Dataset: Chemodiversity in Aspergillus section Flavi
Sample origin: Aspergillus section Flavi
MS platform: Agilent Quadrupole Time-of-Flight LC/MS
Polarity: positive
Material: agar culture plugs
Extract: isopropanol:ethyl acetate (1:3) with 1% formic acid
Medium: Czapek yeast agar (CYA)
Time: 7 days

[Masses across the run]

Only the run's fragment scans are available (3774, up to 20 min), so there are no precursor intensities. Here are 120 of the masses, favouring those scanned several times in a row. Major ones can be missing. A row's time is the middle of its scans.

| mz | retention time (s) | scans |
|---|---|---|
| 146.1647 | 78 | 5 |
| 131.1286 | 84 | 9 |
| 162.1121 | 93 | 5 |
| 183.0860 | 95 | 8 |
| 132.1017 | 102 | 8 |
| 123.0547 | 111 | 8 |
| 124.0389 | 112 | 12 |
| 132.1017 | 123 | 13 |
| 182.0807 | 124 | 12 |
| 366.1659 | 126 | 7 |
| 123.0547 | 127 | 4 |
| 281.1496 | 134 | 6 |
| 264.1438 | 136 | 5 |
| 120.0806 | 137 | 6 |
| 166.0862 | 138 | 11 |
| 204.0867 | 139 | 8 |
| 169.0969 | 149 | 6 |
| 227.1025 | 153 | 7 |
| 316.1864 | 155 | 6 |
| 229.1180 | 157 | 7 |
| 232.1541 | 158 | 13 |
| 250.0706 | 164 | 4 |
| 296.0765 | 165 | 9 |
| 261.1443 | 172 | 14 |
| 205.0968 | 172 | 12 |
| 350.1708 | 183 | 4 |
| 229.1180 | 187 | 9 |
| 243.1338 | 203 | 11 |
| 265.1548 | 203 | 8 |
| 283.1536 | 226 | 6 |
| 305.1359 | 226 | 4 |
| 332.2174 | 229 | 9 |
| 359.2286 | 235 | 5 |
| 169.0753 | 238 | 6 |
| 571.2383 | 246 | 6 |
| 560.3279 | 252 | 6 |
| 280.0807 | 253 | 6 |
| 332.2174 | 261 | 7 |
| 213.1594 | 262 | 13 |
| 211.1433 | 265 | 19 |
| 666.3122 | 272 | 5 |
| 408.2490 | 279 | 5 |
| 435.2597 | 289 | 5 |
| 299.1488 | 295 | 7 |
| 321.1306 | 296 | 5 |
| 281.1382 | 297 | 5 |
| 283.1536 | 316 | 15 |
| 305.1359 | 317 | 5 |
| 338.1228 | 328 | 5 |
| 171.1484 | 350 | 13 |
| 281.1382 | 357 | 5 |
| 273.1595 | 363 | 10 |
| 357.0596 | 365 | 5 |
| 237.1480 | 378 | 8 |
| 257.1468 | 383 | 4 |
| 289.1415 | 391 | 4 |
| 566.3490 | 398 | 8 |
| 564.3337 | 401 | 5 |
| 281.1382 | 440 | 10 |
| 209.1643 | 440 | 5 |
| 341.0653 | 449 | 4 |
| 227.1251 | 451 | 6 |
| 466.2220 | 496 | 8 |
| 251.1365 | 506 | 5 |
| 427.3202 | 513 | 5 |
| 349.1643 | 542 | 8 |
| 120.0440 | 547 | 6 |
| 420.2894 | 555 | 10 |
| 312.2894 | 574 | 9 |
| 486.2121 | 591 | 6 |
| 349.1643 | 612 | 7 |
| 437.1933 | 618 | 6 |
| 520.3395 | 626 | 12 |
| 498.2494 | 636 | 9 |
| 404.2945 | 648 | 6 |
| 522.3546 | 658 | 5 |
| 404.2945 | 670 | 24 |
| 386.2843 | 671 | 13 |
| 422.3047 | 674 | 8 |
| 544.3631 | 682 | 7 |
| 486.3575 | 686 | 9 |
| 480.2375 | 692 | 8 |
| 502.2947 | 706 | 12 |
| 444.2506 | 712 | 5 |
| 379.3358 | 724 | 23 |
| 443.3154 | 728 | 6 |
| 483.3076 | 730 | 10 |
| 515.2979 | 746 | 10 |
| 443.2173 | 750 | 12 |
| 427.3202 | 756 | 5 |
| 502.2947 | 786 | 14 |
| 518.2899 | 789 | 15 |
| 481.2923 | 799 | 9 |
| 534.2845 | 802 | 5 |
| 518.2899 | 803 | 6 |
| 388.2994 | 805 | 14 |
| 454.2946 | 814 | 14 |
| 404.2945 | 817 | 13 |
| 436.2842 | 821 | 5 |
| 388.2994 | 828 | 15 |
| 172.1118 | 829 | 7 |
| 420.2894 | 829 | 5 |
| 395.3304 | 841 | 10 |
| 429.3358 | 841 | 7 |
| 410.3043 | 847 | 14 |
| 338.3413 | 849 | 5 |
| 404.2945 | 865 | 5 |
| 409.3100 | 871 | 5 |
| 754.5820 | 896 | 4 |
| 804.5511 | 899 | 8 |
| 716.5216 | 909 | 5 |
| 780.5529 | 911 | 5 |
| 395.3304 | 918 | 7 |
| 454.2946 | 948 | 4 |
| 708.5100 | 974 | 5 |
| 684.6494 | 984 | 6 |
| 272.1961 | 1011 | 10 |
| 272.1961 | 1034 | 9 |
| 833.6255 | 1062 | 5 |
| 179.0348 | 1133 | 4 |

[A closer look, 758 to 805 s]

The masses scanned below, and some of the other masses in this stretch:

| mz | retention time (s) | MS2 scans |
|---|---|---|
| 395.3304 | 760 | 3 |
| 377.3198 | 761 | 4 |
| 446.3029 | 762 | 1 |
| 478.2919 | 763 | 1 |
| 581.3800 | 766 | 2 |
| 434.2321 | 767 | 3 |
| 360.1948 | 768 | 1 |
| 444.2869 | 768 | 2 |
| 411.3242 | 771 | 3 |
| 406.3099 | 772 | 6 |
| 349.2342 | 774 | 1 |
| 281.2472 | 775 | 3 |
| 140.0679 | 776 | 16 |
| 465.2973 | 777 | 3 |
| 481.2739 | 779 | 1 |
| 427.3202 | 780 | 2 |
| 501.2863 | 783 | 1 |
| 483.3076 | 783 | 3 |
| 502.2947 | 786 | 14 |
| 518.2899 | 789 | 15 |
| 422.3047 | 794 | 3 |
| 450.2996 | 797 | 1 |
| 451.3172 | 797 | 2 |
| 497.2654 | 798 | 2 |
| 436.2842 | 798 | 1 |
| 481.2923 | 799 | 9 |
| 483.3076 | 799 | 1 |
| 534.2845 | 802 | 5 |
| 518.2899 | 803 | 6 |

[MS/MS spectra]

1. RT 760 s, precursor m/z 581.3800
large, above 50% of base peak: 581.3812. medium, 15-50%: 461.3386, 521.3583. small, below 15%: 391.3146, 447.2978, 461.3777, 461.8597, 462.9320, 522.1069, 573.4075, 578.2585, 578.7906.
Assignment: Best ion formula, uncertain: C34H54NaO6+.
Assigned peaks: m/z 461.3777 C33H49O+ | m/z 521.3583 C32H50NaO4+ loss of C2H4O2 | m/z 581.3812 C34H54NaO6+ (precursor)

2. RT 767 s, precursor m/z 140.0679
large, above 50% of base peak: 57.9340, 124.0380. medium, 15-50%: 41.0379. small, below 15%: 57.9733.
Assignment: Best ion formula, uncertain: C5H11NNaO2+. This scan alone may not settle the call.

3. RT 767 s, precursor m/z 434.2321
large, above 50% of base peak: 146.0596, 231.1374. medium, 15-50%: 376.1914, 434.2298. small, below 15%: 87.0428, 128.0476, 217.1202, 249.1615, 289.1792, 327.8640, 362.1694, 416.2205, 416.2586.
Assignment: C27H32NO4+; most likely C27H31NO4 as [M+H]+. No structure assigned.
Assigned peaks: m/z 146.0596 C9H8NO+ | m/z 231.1374 C15H19O2+ | m/z 289.1792 C18H25O3+ | m/z 376.1914 C24H26NO3+ loss of C3H6O | m/z 416.2205 C27H30NO3+ loss of H2O | m/z 434.2298 C27H32NO4+ (precursor)

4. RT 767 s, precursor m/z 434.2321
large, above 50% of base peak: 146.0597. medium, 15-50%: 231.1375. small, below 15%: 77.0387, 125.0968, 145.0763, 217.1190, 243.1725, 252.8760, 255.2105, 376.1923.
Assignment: C27H32NO4+; most likely C27H31NO4 as [M+H]+. No structure assigned.
Assigned peaks: m/z 146.0597 C9H8NO+ | m/z 231.1375 C15H19O2+

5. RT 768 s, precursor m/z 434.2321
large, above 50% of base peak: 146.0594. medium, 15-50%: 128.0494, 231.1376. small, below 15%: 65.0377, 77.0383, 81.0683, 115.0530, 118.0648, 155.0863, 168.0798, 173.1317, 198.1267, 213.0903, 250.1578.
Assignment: Best ion formula, uncertain: C27H32NO4+.
Assigned peaks: m/z 65.0377 C5H5+ | m/z 77.0383 C6H5+ | m/z 115.0530 C9H7+ | m/z 118.0648 C8H8N+ | m/z 128.0494 C9H6N+ | m/z 146.0594 C9H8NO+ | m/z 168.0798 C12H10N+ | m/z 173.1317 C13H17+ | m/z 198.1267 C14H16N+ | m/z 213.0903 C14H13O2+ | m/z 231.1376 C15H19O2+ | m/z 250.1578 C18H20N+

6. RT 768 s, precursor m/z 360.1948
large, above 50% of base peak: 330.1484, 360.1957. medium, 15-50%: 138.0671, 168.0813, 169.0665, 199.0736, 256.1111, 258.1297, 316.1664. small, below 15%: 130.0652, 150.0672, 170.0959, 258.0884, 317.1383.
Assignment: Low-mass fragments fit 170.0959 C12H12N+, 168.0813 C12H10N+, 130.0652 C9H8N+. Commonly read as 130.0652 (indole methylene), though other structures fit. Ranked ion formulas (unconfirmed): C16H30N3O4S+, score 0.14.

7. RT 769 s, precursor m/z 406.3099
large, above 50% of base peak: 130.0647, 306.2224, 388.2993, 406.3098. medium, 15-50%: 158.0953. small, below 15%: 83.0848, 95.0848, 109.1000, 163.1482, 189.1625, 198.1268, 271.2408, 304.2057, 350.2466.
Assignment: C28H40NO+; most likely C28H39NO as [M+H]+. No structure assigned.
Assigned peaks: m/z 83.0848 C6H11+ | m/z 95.0848 C7H11+ | m/z 109.1000 C8H13+ | m/z 130.0647 C9H8N+ | m/z 158.0953 C11H12N+ | m/z 163.1482 C12H19+ | m/z 189.1625 C14H21+ | m/z 198.1268 C14H16N+ | m/z 271.2408 C20H31+ | m/z 304.2057 C22H26N+ | m/z 306.2224 C22H28N+ | m/z 350.2466 C24H32NO+ loss of C4H8 | m/z 388.2993 C28H38N+ loss of H2O | m/z 406.3098 C28H40NO+ (precursor)
Possible structures for C28H39NO [M+H]+ (probability): 7% Nominine, C=C1CCC2(C)C(C)CCC(O)C2(CCC=C(C)C)C1Cc1c[nH]c2ccccc12 | 3% Aflavinine, CC(C)C1=C(c2c[nH]c3ccccc23)C2C(C)CCC3(C)C(C)CCC(O)C23CC1 | 90% something else

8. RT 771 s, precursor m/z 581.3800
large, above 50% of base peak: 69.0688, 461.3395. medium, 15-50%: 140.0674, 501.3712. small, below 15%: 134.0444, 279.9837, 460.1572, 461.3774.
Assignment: Best ion formula, uncertain: C34H54NaO6+. This scan alone may not settle the call.
Assigned peaks: m/z 69.0688 C5H9+ | m/z 461.3774 C33H49O+ | m/z 501.3712 C33H50NaO2+ loss of CH4O4

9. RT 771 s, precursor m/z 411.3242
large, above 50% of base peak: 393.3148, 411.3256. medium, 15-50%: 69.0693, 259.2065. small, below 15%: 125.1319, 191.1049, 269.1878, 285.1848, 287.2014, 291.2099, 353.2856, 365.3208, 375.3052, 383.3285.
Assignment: Composition C28H43O2+; not identified further.
Assigned peaks: m/z 69.0693 C5H9+ | m/z 125.1319 C9H17+ | m/z 259.2065 C18H27O+ | m/z 285.1848 C19H25O2+ | m/z 287.2014 C19H27O2+ | m/z 365.3208 C27H41+ loss of CH2O2 | m/z 375.3052 C28H39+ loss of 2 H2O | m/z 383.3285 C27H43O+ loss of CO | m/z 393.3148 C28H41O+ loss of H2O | m/z 411.3256 C28H43O2+ (precursor)

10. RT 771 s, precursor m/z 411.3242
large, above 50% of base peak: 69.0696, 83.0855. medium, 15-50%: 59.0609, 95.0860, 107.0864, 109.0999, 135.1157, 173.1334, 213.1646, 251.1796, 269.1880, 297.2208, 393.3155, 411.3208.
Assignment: Best ion formula, uncertain: C28H43O2+.
Assigned peaks: m/z 69.0696 C5H9+ | m/z 83.0855 C6H11+ | m/z 95.0860 C7H11+ | m/z 135.1157 C10H15+ | m/z 251.1796 C19H23+ | m/z 269.1880 C19H25O+ | m/z 297.2208 C21H29O+ | m/z 393.3155 C28H41O+ loss of H2O | m/z 411.3208 C28H43O2+ (precursor)

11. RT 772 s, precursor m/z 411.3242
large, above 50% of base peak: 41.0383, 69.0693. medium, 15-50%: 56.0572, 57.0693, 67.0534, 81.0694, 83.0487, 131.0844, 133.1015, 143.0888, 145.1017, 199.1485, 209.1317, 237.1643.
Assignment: Composition C28H43O2+; not identified further. This scan alone may not settle the call.
Assigned peaks: m/z 41.0383 C3H5+ | m/z 57.0693 C4H9+ | m/z 67.0534 C5H7+ | m/z 69.0693 C5H9+ | m/z 81.0694 C6H9+ | m/z 83.0487 C5H7O+ | m/z 131.0844 C10H11+ | m/z 133.1015 C10H13+ | m/z 145.1017 C11H13+ | m/z 199.1485 C15H19+ | m/z 209.1317 C16H17+ | m/z 237.1643 C18H21+

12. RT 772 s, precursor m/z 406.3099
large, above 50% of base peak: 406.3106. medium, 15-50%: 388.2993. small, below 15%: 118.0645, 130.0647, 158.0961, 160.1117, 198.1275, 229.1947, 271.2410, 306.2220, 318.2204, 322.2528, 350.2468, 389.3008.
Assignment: C28H40NO+; most likely C28H39NO as [M+H]+. No structure assigned.
Assigned peaks: m/z 130.0647 C9H8N+ | m/z 158.0961 C11H12N+ | m/z 160.1117 C11H14N+ | m/z 198.1275 C14H16N+ | m/z 271.2410 C20H31+ | m/z 306.2220 C22H28N+ | m/z 322.2528 C23H32N+ loss of C5H8O | m/z 350.2468 C24H32NO+ loss of C4H8 | m/z 388.2993 C28H38N+ loss of H2O | m/z 406.3106 C28H40NO+ (precursor)
Possible structures for C28H39NO [M+H]+ (probability): 7% Nominine, C=C1CCC2(C)C(C)CCC(O)C2(CCC=C(C)C)C1Cc1c[nH]c2ccccc12 | 3% Aflavinine, CC(C)C1=C(c2c[nH]c3ccccc23)C2C(C)CCC3(C)C(C)CCC(O)C23CC1 | 90% something else

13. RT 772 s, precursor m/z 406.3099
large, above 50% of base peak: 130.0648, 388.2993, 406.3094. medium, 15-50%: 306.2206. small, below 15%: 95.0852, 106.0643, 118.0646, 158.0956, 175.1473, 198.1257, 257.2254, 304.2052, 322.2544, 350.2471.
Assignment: C28H40NO+; most likely C28H39NO as [M+H]+. No structure assigned.
Assigned peaks: m/z 95.0852 C7H11+ | m/z 106.0643 C7H8N+ | m/z 118.0646 C8H8N+ | m/z 130.0648 C9H8N+ | m/z 158.0956 C11H12N+ | m/z 175.1473 C13H19+ | m/z 257.2254 C19H29+ | m/z 304.2052 C22H26N+ | m/z 306.2206 C22H28N+ | m/z 350.2471 C24H32NO+ loss of C4H8 | m/z 388.2993 C28H38N+ loss of H2O | m/z 406.3094 C28H40NO+ (precursor)
Possible structures for C28H39NO [M+H]+ (probability): 7% Nominine, C=C1CCC2(C)C(C)CCC(O)C2(CCC=C(C)C)C1Cc1c[nH]c2ccccc12 | 3% Aflavinine, CC(C)C1=C(c2c[nH]c3ccccc23)C2C(C)CCC3(C)C(C)CCC(O)C23CC1 | 90% something else

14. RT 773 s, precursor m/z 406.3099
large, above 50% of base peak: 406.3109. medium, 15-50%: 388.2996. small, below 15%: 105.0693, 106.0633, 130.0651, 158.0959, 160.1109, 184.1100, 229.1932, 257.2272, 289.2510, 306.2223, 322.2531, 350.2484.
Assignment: C28H40NO+; most likely C28H39NO as [M+H]+. No structure assigned.
Assigned peaks: m/z 105.0693 C8H9+ | m/z 130.0651 C9H8N+ | m/z 158.0959 C11H12N+ | m/z 160.1109 C11H14N+ | m/z 257.2272 C19H29+ | m/z 289.2510 C20H33O+ | m/z 306.2223 C22H28N+ | m/z 322.2531 C23H32N+ loss of C5H8O | m/z 350.2484 C24H32NO+ loss of C4H8 | m/z 388.2996 C28H38N+ loss of H2O | m/z 406.3109 C28H40NO+ (precursor)
Possible structures for C28H39NO [M+H]+ (probability): 7% Nominine, C=C1CCC2(C)C(C)CCC(O)C2(CCC=C(C)C)C1Cc1c[nH]c2ccccc12 | 3% Aflavinine, CC(C)C1=C(c2c[nH]c3ccccc23)C2C(C)CCC3(C)C(C)CCC(O)C23CC1 | 90% something else

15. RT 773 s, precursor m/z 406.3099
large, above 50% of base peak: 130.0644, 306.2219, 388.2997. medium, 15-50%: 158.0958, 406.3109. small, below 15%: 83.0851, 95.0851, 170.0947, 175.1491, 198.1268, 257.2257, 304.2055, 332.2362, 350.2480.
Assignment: C28H40NO+; most likely C28H39NO as [M+H]+. No structure assigned.
Assigned peaks: m/z 83.0851 C6H11+ | m/z 95.0851 C7H11+ | m/z 130.0644 C9H8N+ | m/z 158.0958 C11H12N+ | m/z 198.1268 C14H16N+ | m/z 257.2257 C19H29+ | m/z 304.2055 C22H26N+ | m/z 306.2219 C22H28N+ | m/z 332.2362 C24H30N+ loss of C4H10O | m/z 350.2480 C24H32NO+ loss of C4H8 | m/z 388.2997 C28H38N+ loss of H2O | m/z 406.3109 C28H40NO+ (precursor)
Possible structures for C28H39NO [M+H]+ (probability): 7% Nominine, C=C1CCC2(C)C(C)CCC(O)C2(CCC=C(C)C)C1Cc1c[nH]c2ccccc12 | 3% Aflavinine, CC(C)C1=C(c2c[nH]c3ccccc23)C2C(C)CCC3(C)C(C)CCC(O)C23CC1 | 90% something else

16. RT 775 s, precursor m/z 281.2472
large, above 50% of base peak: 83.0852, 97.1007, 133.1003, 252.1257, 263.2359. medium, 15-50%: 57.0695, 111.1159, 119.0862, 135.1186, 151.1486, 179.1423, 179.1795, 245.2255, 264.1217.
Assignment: C18H33O2+; most likely C18H32O2 as [M+H]+. No structure assigned.
Assigned peaks: m/z 57.0695 C4H9+ | m/z 83.0852 C6H11+ | m/z 97.1007 C7H13+ | m/z 111.1159 C8H15+ | m/z 119.0862 C9H11+ | m/z 133.1003 C10H13+ | m/z 151.1486 C11H19+ | m/z 179.1423 C12H19O+ | m/z 179.1795 C13H23+ | m/z 245.2255 C18H29+ loss of 2 H2O | m/z 263.2359 C18H31O+ loss of H2O

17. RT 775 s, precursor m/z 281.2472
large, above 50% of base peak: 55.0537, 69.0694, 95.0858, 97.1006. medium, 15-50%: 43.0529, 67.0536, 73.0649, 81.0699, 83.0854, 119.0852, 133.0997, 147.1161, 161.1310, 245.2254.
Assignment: Composition C18H33O2+; not identified further. Class: Fatty Acyls.
Assigned peaks: m/z 55.0537 C4H7+ | m/z 67.0536 C5H7+ | m/z 69.0694 C5H9+ | m/z 73.0649 C4H9O+ | m/z 81.0699 C6H9+ | m/z 83.0854 C6H11+ | m/z 95.0858 C7H11+ | m/z 97.1006 C7H13+ | m/z 119.0852 C9H11+ | m/z 147.1161 C11H15+ | m/z 245.2254 C18H29+ loss of 2 H2O

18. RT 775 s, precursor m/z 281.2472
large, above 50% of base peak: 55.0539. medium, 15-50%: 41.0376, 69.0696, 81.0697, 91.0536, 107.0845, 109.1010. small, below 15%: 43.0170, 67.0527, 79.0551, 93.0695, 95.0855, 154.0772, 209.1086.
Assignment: A weak lead: FA 18:2, C18H32O2, [M+H]+.
Assigned peaks: m/z 41.0376 C3H5+ | m/z 43.0170 C2H3O+ | m/z 55.0539 C4H7+ | m/z 69.0696 C5H9+ | m/z 81.0697 C6H9+ | m/z 91.0536 C7H7+ | m/z 93.0695 C7H9+ | m/z 95.0855 C7H11+ | m/z 107.0845 C8H11+ | m/z 109.1010 C8H13+

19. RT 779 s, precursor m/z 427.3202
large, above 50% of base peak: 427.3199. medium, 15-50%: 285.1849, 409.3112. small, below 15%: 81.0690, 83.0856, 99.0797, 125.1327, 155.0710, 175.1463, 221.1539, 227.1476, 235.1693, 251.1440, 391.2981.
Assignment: Composition C28H43O3+; not identified further. Class: Steroids and steroid derivatives.
Assigned peaks: m/z 81.0690 C6H9+ | m/z 83.0856 C6H11+ | m/z 99.0797 C6H11O+ | m/z 125.1327 C9H17+ | m/z 221.1539 C14H21O2+ | m/z 235.1693 C15H23O2+ | m/z 285.1849 C19H25O2+ | m/z 391.2981 C28H39O+ loss of 2 H2O | m/z 409.3112 C28H41O2+ loss of H2O | m/z 427.3199 C28H43O3+ (precursor)

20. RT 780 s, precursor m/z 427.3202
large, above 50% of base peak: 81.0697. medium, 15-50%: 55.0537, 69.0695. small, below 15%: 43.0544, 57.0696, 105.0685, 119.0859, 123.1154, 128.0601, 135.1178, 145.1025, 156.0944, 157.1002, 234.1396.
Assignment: C28H43O3+; most likely C28H42O3 as [M+H]+. No structure assigned.
Assigned peaks: m/z 43.0544 C3H7+ | m/z 55.0537 C4H7+ | m/z 57.0696 C4H9+ | m/z 69.0695 C5H9+ | m/z 81.0697 C6H9+ | m/z 119.0859 C9H11+ | m/z 157.1002 C12H13+
Possible structures for C28H42O3 [M+H]+ (probability): 33% 5,8-Epidioxyergosta-6,9(11),22-trien-3-ol, CC(C)C(C)C=CC(C)C1CCC2C34C=CC5(CC(O)CCC5(C)C3=CCC12C)OO4 | 67% something else

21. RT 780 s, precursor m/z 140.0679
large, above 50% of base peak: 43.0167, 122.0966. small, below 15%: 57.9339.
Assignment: Best ion formula, uncertain: C5H11NNaO2+. This scan alone may not settle the call. Much of the strong signal is not assigned to this ion.

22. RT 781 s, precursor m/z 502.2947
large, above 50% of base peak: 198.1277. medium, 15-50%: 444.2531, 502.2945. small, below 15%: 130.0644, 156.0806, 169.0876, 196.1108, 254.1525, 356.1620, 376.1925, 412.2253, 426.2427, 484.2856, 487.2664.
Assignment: C32H40NO4+; most likely C32H39NO4 as [M+H]+. No structure assigned. Class: Naphthopyrans.
Assigned peaks: m/z 130.0644 C9H8N+ | m/z 156.0806 C11H10N+ | m/z 198.1277 C14H16N+ | m/z 426.2427 C29H32NO2+ loss of C3H8O2 | m/z 444.2531 C29H34NO3+ loss of C3H6O | m/z 484.2856 C32H38NO3+ loss of H2O | m/z 502.2945 C32H40NO4+ (precursor)
Possible structures for C32H39NO4 [M+H]+ (probability): 28% C=CC(C)(C)c1cccc2[nH]c3c(c12)CC1CCC2(O)C4=CC(=O)C5OC4(CCC2(C)C31C)OC5(C)C | 18% beta-Aflatrem, C=CC(C)(C)c1ccc2[nH]c3c(c2c1)CC1CCC2(O)C4=CC(=O)C5OC4(CCC2(C)C31C)OC5(C)C | 13% Paspalitrem A, CC(C)=CCc1ccc2[nH]c3c(c2c1)CC1CCC2(O)C4=CC(=O)C5OC4(CCC2(C)C31C)OC5(C)C | 41% something else

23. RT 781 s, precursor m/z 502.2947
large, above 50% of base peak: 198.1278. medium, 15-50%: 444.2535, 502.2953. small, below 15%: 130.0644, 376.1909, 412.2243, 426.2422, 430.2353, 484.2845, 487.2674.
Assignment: C32H40NO4+; most likely C32H39NO4 as [M+H]+. No structure assigned.
Assigned peaks: m/z 130.0644 C9H8N+ | m/z 198.1278 C14H16N+ | m/z 376.1909 C24H26NO3+ | m/z 426.2422 C29H32NO2+ loss of C3H8O2 | m/z 444.2535 C29H34NO3+ loss of C3H6O | m/z 484.2845 C32H38NO3+ loss of H2O | m/z 502.2953 C32H40NO4+ (precursor)
Possible structures for C32H39NO4 [M+H]+ (probability): 28% C=CC(C)(C)c1cccc2[nH]c3c(c12)CC1CCC2(O)C4=CC(=O)C5OC4(CCC2(C)C31C)OC5(C)C | 18% beta-Aflatrem, C=CC(C)(C)c1ccc2[nH]c3c(c2c1)CC1CCC2(O)C4=CC(=O)C5OC4(CCC2(C)C31C)OC5(C)C | 13% Paspalitrem A, CC(C)=CCc1ccc2[nH]c3c(c2c1)CC1CCC2(O)C4=CC(=O)C5OC4(CCC2(C)C31C)OC5(C)C | 41% something else

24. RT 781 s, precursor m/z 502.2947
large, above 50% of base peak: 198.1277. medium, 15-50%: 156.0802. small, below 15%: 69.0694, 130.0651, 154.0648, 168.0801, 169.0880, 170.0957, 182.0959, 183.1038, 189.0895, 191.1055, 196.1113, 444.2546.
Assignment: C32H40NO4+; most likely C32H39NO4 as [M+H]+. No structure assigned. Class: Naphthopyrans.
Assigned peaks: m/z 69.0694 C5H9+ | m/z 130.0651 C9H8N+ | m/z 154.0648 C11H8N+ | m/z 156.0802 C11H10N+ | m/z 168.0801 C12H10N+ | m/z 169.0880 C12H11N+• | m/z 170.0957 C12H12N+ | m/z 183.1038 C13H13N+• | m/z 191.1055 C12H15O2+ | m/z 196.1113 C14H14N+ | m/z 198.1277 C14H16N+ | m/z 444.2546 C29H34NO3+ loss of C3H6O

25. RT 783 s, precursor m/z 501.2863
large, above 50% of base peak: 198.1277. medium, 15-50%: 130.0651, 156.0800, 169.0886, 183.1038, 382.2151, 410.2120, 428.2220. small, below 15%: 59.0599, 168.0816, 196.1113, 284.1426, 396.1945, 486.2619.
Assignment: Low-mass fragments fit 156.0800 C11H10N+, 130.0651 C9H8N+, 59.0599 C2H7N2+. Commonly read as 130.0651 (indole methylene), though other structures fit.

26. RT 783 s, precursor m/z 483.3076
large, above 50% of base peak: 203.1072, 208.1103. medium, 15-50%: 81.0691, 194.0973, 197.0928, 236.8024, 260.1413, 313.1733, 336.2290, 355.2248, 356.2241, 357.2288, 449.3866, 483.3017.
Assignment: Low-mass fragments fit 81.0691 C6H9+.

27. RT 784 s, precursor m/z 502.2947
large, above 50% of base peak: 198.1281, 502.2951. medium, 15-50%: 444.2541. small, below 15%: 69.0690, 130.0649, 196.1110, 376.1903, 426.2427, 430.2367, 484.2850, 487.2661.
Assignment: C32H40NO4+; most likely C32H39NO4 as [M+H]+. No structure assigned. Class: Naphthopyrans.
Assigned peaks: m/z 198.1281 C14H16N+ | m/z 426.2427 C29H32NO2+ loss of C3H8O2 | m/z 444.2541 C29H34NO3+ loss of C3H6O | m/z 484.2850 C32H38NO3+ loss of H2O | m/z 502.2951 C32H40NO4+ (precursor)
Possible structures for C32H39NO4 [M+H]+ (probability): 28% C=CC(C)(C)c1cccc2[nH]c3c(c12)CC1CCC2(O)C4=CC(=O)C5OC4(CCC2(C)C31C)OC5(C)C | 18% beta-Aflatrem, C=CC(C)(C)c1ccc2[nH]c3c(c2c1)CC1CCC2(O)C4=CC(=O)C5OC4(CCC2(C)C31C)OC5(C)C | 13% Paspalitrem A, CC(C)=CCc1ccc2[nH]c3c(c2c1)CC1CCC2(O)C4=CC(=O)C5OC4(CCC2(C)C31C)OC5(C)C | 41% something else

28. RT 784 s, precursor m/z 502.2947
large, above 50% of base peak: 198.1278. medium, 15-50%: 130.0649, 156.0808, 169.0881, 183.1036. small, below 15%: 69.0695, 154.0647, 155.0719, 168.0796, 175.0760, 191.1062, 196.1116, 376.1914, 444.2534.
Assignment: C32H40NO4+; most likely C32H39NO4 as [M+H]+. No structure assigned.
Assigned peaks: m/z 69.0695 C5H9+ | m/z 130.0649 C9H8N+ | m/z 154.0647 C11H8N+ | m/z 156.0808 C11H10N+ | m/z 168.0796 C12H10N+ | m/z 169.0881 C12H11N+• | m/z 183.1036 C13H13N+• | m/z 191.1062 C12H15O2+ | m/z 196.1116 C14H14N+ | m/z 198.1278 C14H16N+ | m/z 376.1914 C24H26NO3+ | m/z 444.2534 C29H34NO3+ loss of C3H6O

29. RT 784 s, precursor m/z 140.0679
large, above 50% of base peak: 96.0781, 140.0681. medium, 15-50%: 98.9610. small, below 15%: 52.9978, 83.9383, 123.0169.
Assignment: C5H11NNaO2+; most likely C5H11NO2 as [M+Na]+. No structure assigned.
Assigned peaks: m/z 96.0781 C4H11NNa+ loss of CO2 | m/z 140.0681 C5H11NNaO2+ (precursor)
Possible structures for C5H11NO2 [M+Na]+ (probability): 11% VALINE, CC(C)C(N)C(=O)O | 4% Amyl nitrite, CC(C)CCON=O | 3% Isovaline, CCC(C)(N)C(=O)O | 82% something else

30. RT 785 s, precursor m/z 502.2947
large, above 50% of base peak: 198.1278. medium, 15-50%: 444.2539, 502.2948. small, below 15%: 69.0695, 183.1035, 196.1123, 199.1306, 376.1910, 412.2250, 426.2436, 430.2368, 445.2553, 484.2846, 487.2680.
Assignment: C32H40NO4+; most likely C32H39NO4 as [M+H]+. No structure assigned. Class: Naphthopyrans.
Assigned peaks: m/z 69.0695 C5H9+ | m/z 198.1278 C14H16N+ | m/z 376.1910 C24H26NO3+ | m/z 412.2250 C28H30NO2+ loss of C4H10O2 | m/z 426.2436 C29H32NO2+ loss of C3H8O2 | m/z 444.2539 C29H34NO3+ loss of C3H6O | m/z 484.2846 C32H38NO3+ loss of H2O | m/z 502.2948 C32H40NO4+ (precursor)
Possible structures for C32H39NO4 [M+H]+ (probability): 28% C=CC(C)(C)c1cccc2[nH]c3c(c12)CC1CCC2(O)C4=CC(=O)C5OC4(CCC2(C)C31C)OC5(C)C | 18% beta-Aflatrem, C=CC(C)(C)c1ccc2[nH]c3c(c2c1)CC1CCC2(O)C4=CC(=O)C5OC4(CCC2(C)C31C)OC5(C)C | 13% Paspalitrem A, CC(C)=CCc1ccc2[nH]c3c(c2c1)CC1CCC2(O)C4=CC(=O)C5OC4(CCC2(C)C31C)OC5(C)C | 41% something else

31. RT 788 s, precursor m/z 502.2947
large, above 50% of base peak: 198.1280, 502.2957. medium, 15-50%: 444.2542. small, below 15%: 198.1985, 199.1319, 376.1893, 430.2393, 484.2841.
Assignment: Composition C32H40NO4+; not identified further. Class: Naphthopyrans.
Assigned peaks: m/z 198.1280 C14H16N+ | m/z 376.1893 C24H26NO3+ | m/z 444.2542 C29H34NO3+ loss of C3H6O | m/z 484.2841 C32H38NO3+ loss of H2O | m/z 502.2957 C32H40NO4+ (precursor)

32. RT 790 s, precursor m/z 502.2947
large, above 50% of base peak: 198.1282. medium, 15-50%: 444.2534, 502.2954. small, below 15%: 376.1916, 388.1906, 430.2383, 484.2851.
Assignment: C32H40NO4+; most likely C32H39NO4 as [M+H]+. No structure assigned. Class: Naphthopyrans.
Assigned peaks: m/z 198.1282 C14H16N+ | m/z 376.1916 C24H26NO3+ | m/z 444.2534 C29H34NO3+ loss of C3H6O | m/z 484.2851 C32H38NO3+ loss of H2O | m/z 502.2954 C32H40NO4+ (precursor)
Possible structures for C32H39NO4 [M+H]+ (probability): 28% C=CC(C)(C)c1cccc2[nH]c3c(c12)CC1CCC2(O)C4=CC(=O)C5OC4(CCC2(C)C31C)OC5(C)C | 18% beta-Aflatrem, C=CC(C)(C)c1ccc2[nH]c3c(c2c1)CC1CCC2(O)C4=CC(=O)C5OC4(CCC2(C)C31C)OC5(C)C | 13% Paspalitrem A, CC(C)=CCc1ccc2[nH]c3c(c2c1)CC1CCC2(O)C4=CC(=O)C5OC4(CCC2(C)C31C)OC5(C)C | 41% something else

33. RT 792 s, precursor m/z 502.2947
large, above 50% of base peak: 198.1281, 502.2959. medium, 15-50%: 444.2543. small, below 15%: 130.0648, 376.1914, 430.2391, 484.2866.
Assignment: Composition C32H40NO4+; not identified further. Class: Naphthopyrans.
Assigned peaks: m/z 130.0648 C9H8N+ | m/z 198.1281 C14H16N+ | m/z 376.1914 C24H26NO3+ | m/z 444.2543 C29H34NO3+ loss of C3H6O | m/z 502.2959 C32H40NO4+ (precursor)

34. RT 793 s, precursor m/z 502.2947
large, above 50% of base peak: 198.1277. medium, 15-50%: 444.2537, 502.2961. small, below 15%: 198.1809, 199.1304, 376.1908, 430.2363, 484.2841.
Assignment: C32H40NO4+; most likely C32H39NO4 as [M+H]+. No structure assigned. Class: Naphthopyrans.
Assigned peaks: m/z 198.1277 C14H16N+ | m/z 444.2537 C29H34NO3+ loss of C3H6O | m/z 502.2961 C32H40NO4+ (precursor)
Possible structures for C32H39NO4 [M+H]+ (probability): 28% C=CC(C)(C)c1cccc2[nH]c3c(c12)CC1CCC2(O)C4=CC(=O)C5OC4(CCC2(C)C31C)OC5(C)C | 18% beta-Aflatrem, C=CC(C)(C)c1ccc2[nH]c3c(c2c1)CC1CCC2(O)C4=CC(=O)C5OC4(CCC2(C)C31C)OC5(C)C | 13% Paspalitrem A, CC(C)=CCc1ccc2[nH]c3c(c2c1)CC1CCC2(O)C4=CC(=O)C5OC4(CCC2(C)C31C)OC5(C)C | 41% something else

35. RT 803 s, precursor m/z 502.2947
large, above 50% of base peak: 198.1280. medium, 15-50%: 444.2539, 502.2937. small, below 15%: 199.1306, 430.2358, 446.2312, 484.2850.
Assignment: C32H40NO4+; most likely C32H39NO4 as [M+H]+. No structure assigned. Class: Naphthopyrans.
Assigned peaks: m/z 198.1280 C14H16N+ | m/z 430.2358 C28H32NO3+ loss of C4H8O | m/z 444.2539 C29H34NO3+ loss of C3H6O | m/z 484.2850 C32H38NO3+ loss of H2O | m/z 502.2937 C32H40NO4+ (precursor)
Possible structures for C32H39NO4 [M+H]+ (probability): 28% C=CC(C)(C)c1cccc2[nH]c3c(c12)CC1CCC2(O)C4=CC(=O)C5OC4(CCC2(C)C31C)OC5(C)C | 18% beta-Aflatrem, C=CC(C)(C)c1ccc2[nH]c3c(c2c1)CC1CCC2(O)C4=CC(=O)C5OC4(CCC2(C)C31C)OC5(C)C | 13% Paspalitrem A, CC(C)=CCc1ccc2[nH]c3c(c2c1)CC1CCC2(O)C4=CC(=O)C5OC4(CCC2(C)C31C)OC5(C)C | 41% something else

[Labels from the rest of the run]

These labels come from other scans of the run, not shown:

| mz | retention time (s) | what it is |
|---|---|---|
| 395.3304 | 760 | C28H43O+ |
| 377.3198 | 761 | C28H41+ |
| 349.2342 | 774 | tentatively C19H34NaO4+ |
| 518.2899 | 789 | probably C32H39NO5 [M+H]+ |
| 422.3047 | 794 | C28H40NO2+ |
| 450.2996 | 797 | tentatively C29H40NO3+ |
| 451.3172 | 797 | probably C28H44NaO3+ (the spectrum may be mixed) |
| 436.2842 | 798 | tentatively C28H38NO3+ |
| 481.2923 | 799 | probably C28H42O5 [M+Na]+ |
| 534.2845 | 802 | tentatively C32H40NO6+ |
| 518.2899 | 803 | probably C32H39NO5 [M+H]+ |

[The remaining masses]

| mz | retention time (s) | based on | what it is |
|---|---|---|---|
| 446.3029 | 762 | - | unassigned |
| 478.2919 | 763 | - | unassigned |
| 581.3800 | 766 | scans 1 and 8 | tentatively C34H54NaO6+ |
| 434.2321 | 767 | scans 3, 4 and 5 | probably C27H31NO4 [M+H]+ |
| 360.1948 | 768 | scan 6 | unassigned |
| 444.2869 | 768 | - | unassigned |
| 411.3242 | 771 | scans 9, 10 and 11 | C28H43O2+ |
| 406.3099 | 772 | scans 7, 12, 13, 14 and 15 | probably C28H39NO [M+H]+ |
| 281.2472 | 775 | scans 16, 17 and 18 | tentatively FA 18:2, C18H32O2 [M+H]+ |
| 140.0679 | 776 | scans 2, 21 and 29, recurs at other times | probably C5H11NO2 [M+Na]+ (perhaps background, or a peak's tail) |
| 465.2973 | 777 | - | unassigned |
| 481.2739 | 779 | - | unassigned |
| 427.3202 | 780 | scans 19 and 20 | probably C28H42O3 [M+H]+ |
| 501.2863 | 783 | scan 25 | unassigned |
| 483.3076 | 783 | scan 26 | unassigned |
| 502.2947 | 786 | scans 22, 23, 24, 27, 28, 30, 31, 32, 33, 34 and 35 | probably C32H39NO4 [M+H]+ |
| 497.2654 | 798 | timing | probably [M+K]+ of the molecule that gives 481.2923 (C28H42O5) |
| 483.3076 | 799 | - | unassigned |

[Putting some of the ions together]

- At 799 s, 2 masses probably come from one molecule, C28H42O5: 481.2923 [M+Na]+ and 497.2654 [M+K]+.